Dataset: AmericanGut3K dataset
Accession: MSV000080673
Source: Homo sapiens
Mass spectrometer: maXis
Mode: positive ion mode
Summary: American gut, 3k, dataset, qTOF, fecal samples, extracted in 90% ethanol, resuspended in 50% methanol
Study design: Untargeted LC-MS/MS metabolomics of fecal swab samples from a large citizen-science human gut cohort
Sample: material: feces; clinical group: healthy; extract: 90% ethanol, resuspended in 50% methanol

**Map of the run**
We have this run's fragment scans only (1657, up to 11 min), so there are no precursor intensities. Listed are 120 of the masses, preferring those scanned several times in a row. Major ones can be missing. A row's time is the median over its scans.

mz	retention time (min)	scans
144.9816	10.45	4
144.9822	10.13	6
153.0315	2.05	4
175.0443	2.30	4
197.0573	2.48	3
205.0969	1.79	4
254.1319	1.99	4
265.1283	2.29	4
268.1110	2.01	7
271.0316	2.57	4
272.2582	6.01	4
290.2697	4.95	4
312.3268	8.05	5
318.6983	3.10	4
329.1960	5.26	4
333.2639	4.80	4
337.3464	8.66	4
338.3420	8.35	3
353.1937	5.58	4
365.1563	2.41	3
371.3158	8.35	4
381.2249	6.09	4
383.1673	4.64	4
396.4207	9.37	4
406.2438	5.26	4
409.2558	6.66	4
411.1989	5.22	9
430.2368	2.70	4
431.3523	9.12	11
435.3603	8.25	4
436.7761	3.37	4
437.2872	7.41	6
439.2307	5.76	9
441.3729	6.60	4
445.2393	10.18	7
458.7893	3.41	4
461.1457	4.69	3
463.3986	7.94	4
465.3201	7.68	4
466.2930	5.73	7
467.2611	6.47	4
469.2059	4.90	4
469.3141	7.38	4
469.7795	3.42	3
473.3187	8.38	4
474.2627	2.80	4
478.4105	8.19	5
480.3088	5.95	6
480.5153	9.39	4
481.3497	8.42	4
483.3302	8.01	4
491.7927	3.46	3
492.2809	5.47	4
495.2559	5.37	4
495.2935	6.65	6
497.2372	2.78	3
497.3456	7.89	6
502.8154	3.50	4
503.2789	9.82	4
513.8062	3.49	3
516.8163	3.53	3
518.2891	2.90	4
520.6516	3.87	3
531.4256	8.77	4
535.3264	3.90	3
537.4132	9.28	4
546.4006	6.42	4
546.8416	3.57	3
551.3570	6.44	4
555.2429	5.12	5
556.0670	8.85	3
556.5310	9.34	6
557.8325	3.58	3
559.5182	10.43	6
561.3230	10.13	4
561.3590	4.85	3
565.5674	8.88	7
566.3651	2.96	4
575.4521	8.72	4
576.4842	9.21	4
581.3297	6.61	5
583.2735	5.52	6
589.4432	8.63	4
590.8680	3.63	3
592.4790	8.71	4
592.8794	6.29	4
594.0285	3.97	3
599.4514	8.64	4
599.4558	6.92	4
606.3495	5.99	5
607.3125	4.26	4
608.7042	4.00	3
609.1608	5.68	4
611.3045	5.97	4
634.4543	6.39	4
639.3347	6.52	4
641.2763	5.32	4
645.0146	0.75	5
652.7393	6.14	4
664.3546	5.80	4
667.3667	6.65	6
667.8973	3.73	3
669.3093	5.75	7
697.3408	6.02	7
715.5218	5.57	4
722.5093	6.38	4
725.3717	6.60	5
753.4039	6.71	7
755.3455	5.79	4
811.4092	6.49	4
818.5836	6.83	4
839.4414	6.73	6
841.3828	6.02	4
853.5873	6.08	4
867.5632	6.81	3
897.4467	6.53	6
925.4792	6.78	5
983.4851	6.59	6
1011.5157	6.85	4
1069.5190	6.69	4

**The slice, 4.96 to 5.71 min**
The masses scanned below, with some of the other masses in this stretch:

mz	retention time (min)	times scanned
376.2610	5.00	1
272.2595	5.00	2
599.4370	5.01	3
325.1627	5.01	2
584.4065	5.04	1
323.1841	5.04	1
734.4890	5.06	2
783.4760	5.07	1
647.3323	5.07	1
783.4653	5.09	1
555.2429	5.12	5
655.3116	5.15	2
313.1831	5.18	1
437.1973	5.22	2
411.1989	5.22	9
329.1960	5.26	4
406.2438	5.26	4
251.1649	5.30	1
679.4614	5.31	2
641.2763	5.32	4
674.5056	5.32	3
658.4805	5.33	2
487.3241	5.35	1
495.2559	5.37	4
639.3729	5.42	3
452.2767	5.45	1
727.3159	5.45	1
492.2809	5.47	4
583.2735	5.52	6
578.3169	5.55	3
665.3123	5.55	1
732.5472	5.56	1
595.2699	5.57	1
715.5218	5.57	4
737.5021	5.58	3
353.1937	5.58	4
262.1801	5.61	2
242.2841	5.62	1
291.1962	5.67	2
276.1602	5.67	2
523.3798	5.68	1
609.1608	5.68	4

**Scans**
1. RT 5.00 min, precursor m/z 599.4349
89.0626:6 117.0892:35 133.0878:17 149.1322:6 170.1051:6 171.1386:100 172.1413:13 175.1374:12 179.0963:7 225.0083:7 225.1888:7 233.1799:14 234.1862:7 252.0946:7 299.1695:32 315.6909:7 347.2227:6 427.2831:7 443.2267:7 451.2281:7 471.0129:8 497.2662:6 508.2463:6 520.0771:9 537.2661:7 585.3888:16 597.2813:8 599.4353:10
Tentatively PPG (10), CC(O)COC(C)COC(C)COC(C)COC(C)COC(C)COC(C)COC(C)COC(C)COC(C)CO or a related isomer (C30H62O11, [M+H]+). Class: Organooxygen compounds. A better scan would help confirm this.
Peak assignments: m/z 149.1322 C11H17+; m/z 171.1386 C10H19O2+; m/z 299.1695 C12H27O8+; m/z 599.4353 C30H63O11+ (precursor)
Candidates for C30H62O11 [M+H]+, with the chance of each: PPG (10), CC(O)COC(C)COC(C)COC(C)COC(C)COC(C)COC(C)COC(C)COC(C)COC(C)CO, p=0.42; CC(O)COC(C)COC(C)COC(C)COC(C)COCC(C)OCC(C)OCC(C)OCC(C)OCC(C)O, p=0.15; none of these, p=0.43

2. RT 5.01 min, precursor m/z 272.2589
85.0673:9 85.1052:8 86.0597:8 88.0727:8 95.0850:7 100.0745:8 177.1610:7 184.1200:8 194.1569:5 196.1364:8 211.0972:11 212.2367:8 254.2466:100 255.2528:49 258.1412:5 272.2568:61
The ion is C16H34NO2+. A better scan would help confirm this.
Peak assignments: m/z 86.0597 C4H8NO+; m/z 95.0850 C7H11+; m/z 100.0745 C5H10NO+; m/z 212.2367 C14H30N+; m/z 254.2466 C16H32NO+; m/z 272.2568 C16H34NO2+ (precursor)

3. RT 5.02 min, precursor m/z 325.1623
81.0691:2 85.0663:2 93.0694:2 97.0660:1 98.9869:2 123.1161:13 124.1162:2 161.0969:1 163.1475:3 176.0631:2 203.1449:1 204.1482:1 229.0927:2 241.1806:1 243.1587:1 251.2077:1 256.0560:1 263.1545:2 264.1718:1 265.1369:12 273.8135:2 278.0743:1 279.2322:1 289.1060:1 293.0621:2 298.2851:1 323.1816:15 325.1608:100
Ion formula probably C15H26NaO6+. A better scan would help confirm this.

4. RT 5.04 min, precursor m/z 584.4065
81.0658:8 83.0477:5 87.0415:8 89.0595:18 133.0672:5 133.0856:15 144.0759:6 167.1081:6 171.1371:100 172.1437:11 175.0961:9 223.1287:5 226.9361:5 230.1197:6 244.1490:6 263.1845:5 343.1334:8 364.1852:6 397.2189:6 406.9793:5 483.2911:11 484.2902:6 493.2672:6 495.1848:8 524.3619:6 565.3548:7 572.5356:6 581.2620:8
Small ions: 144.0759 C5H10N3O2+, 89.0595 C4H9O2+. Often a marker: 89.0595 (polyethylene glycol unit); isomers are possible. No formula scored well. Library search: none.

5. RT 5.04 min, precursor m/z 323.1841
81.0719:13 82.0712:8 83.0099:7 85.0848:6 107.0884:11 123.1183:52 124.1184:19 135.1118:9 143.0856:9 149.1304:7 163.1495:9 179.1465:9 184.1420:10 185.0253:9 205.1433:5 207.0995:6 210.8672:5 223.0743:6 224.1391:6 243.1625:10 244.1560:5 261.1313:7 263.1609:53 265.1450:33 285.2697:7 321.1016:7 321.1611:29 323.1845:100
Ion formula probably C16H28NaO5+. A better scan would help confirm this.

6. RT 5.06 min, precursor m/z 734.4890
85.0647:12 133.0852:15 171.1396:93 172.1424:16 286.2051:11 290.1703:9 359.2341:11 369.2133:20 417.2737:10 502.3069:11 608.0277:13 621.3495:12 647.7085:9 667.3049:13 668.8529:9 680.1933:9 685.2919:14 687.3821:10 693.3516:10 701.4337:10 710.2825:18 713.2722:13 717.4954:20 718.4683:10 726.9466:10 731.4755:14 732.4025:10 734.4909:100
Ion formula probably C34H72NO15+. A better scan would help confirm this.

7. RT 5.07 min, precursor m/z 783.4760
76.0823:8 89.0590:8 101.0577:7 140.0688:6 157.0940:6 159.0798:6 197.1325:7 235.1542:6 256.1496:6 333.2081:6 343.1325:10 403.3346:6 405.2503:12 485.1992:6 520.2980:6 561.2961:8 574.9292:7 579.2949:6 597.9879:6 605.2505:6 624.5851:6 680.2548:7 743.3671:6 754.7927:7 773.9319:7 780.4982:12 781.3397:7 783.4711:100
Ion formula probably C36H72NaO16+. A better scan would help confirm this.

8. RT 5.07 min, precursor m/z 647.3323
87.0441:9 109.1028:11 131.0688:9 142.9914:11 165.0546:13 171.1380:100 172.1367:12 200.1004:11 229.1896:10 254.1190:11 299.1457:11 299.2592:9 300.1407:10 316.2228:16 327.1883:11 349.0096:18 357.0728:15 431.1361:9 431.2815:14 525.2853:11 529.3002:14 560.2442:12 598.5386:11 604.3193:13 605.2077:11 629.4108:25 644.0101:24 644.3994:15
Small ions: 171.1380 C10H19O2+, 87.0441 C4H7O2+. No formula scored well. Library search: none.

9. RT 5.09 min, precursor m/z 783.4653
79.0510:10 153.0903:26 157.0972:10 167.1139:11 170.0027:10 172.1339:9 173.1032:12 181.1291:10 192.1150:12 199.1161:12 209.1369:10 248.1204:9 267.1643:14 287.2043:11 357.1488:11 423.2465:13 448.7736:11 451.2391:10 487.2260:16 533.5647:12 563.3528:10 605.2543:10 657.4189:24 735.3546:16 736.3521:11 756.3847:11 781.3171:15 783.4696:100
Ion formula probably C36H72NaO16+. A better scan would help confirm this.

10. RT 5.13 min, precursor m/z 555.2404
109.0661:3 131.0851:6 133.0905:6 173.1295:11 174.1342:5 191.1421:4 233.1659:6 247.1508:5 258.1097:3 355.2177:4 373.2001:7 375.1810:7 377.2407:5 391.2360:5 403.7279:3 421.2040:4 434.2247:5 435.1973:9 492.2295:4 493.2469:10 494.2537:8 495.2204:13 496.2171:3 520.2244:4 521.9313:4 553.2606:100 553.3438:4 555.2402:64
Ion formula probably C25H40NaO12+. This ion alone may not settle the call. Some main peaks are unassigned, so the spectrum may be mixed.

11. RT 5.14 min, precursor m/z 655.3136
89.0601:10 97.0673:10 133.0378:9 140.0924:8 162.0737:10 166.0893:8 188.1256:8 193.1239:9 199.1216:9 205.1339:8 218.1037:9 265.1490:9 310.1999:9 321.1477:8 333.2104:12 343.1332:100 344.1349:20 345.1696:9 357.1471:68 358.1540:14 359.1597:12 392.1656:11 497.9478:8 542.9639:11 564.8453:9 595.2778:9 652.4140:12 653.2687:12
C35H40FN8O4+ fits the precursor's mass; [M+H]+ of C35H39FN8O4. Structure not assigned.
Peak assignments: m/z 140.0924 C5H10N5+; m/z 193.1239 C9H18FO3+; m/z 199.1216 C13H15N2+

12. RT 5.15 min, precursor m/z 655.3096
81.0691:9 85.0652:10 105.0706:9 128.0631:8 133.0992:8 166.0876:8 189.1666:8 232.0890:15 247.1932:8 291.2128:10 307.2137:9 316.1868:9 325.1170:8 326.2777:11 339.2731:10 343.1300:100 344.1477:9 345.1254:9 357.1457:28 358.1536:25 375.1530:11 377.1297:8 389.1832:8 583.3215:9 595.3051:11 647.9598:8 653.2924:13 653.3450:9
Ion formula probably C34H48NaO11+.
Peak assignments: m/z 81.0691 C6H9+; m/z 85.0652 C5H9O+; m/z 105.0706 C8H9+; m/z 232.0890 C17H12O+•

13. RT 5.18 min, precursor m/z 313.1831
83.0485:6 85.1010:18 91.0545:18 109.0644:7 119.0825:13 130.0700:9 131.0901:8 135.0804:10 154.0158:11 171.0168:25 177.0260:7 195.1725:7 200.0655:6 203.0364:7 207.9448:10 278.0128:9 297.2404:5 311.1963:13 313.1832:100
Ion formula probably C17H29O3S+. A better scan would help confirm this.

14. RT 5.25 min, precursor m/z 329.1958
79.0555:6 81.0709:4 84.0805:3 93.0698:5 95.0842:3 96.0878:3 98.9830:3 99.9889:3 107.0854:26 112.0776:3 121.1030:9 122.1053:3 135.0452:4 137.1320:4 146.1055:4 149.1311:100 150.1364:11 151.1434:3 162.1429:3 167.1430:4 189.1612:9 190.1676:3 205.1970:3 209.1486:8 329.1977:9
The ion is C17H29O6+. A better scan would help confirm this.

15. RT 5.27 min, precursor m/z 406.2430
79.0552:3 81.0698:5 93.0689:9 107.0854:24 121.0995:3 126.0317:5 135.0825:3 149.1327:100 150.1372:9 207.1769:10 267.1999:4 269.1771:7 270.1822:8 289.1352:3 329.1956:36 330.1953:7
C19H36NO8+; most likely C19H32O8 as [M+NH4]+. No structure assigned. Class: Carboxylic acids and derivatives.
Peak assignments: m/z 81.0698 C6H9+; m/z 93.0689 C7H9+; m/z 107.0854 C8H11+; m/z 149.1327 C11H17+; m/z 329.1956 C17H29O6+

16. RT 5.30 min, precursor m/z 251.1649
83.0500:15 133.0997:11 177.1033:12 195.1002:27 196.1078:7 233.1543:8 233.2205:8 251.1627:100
The ion is C15H23O3+. A better scan would help confirm this.

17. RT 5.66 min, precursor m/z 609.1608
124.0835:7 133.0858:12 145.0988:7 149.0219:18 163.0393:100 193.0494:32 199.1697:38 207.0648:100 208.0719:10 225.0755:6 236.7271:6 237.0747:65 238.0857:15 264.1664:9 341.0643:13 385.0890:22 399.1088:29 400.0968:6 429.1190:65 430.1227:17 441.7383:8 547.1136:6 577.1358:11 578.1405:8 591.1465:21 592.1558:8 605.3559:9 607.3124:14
C31H29O13+; most likely C31H28O13 as [M+H]+. No structure assigned.
Peak assignments: m/z 163.0393 C9H7O3+; m/z 193.0494 C10H9O4+; m/z 207.0648 C11H11O4+; m/z 225.0755 C11H13O5+; m/z 237.0747 C12H13O5+; m/z 341.0643 C18H13O7+; m/z 385.0890 C20H17O8+; m/z 399.1088 C21H19O8+; m/z 429.1190 C22H21O9+; m/z 577.1358 C30H25O12+; m/z 591.1465 C31H27O12+

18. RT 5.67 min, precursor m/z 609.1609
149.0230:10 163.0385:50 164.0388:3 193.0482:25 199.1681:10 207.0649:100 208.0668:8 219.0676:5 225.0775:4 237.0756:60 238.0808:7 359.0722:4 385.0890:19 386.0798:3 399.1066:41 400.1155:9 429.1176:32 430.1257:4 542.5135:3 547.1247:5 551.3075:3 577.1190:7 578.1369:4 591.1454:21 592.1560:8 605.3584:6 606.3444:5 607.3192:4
C31H29O13+; most likely C31H28O13 as [M+H]+. No structure assigned.
Peak assignments: m/z 149.0230 C8H5O3+; m/z 163.0385 C9H7O3+; m/z 193.0482 C10H9O4+; m/z 207.0649 C11H11O4+; m/z 237.0756 C12H13O5+; m/z 385.0890 C20H17O8+; m/z 399.1066 C21H19O8+; m/z 429.1176 C22H21O9+; m/z 547.1247 C29H23O11+; m/z 591.1454 C31H27O12+

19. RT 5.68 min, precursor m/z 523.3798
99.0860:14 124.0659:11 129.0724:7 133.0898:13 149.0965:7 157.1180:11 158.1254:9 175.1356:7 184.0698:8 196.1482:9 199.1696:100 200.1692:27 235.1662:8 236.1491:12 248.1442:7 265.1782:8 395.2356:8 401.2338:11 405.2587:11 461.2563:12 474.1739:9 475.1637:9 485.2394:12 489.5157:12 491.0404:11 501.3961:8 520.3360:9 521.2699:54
Small ions: 149.0965 C10H13O+. No formula scored well. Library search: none.

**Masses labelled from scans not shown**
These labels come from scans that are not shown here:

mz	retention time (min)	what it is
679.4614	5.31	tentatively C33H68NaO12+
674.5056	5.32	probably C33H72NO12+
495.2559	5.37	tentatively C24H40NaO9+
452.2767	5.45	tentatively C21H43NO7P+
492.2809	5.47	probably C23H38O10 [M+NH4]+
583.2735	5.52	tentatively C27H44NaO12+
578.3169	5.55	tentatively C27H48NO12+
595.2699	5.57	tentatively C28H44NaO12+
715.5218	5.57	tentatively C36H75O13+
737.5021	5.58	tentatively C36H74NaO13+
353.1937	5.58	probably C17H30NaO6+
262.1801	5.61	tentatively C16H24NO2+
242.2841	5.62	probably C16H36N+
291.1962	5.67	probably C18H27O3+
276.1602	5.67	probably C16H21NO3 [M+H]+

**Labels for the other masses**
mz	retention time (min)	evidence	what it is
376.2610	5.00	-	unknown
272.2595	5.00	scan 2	probably C16H34NO2+
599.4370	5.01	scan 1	tentatively PPG (10) or an isomer, C30H62O11 [M+H]+, usually a lab contaminant
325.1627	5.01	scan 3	tentatively C15H26NaO6+
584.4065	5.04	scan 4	unknown
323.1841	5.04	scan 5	tentatively C16H28NaO5+
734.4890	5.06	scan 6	tentatively C34H72NO15+
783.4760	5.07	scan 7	tentatively C36H72NaO16+
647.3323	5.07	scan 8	unknown
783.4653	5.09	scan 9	tentatively C36H72NaO16+
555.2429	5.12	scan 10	tentatively C25H40NaO12+ (the spectrum may be mixed)
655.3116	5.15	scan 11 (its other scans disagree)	probably C35H39FN8O4 [M+H]+
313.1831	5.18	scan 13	tentatively C17H29O3S+
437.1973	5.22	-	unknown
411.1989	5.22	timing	probably [M+Na]+ of the molecule that gives 406.2438 (C19H32O8)
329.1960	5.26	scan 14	probably C17H29O6+
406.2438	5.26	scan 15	probably C19H32O8 [M+NH4]+
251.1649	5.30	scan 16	probably C15H23O3+
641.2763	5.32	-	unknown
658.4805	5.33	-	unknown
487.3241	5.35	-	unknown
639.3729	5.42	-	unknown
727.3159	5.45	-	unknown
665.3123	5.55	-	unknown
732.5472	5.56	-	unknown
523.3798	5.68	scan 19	unknown
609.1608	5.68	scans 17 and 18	probably C31H28O13 [M+H]+

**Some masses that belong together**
- At 5.26 min, 2 masses probably come from one molecule, C19H32O8: 406.2438 [M+NH4]+ and 411.1989 [M+Na]+.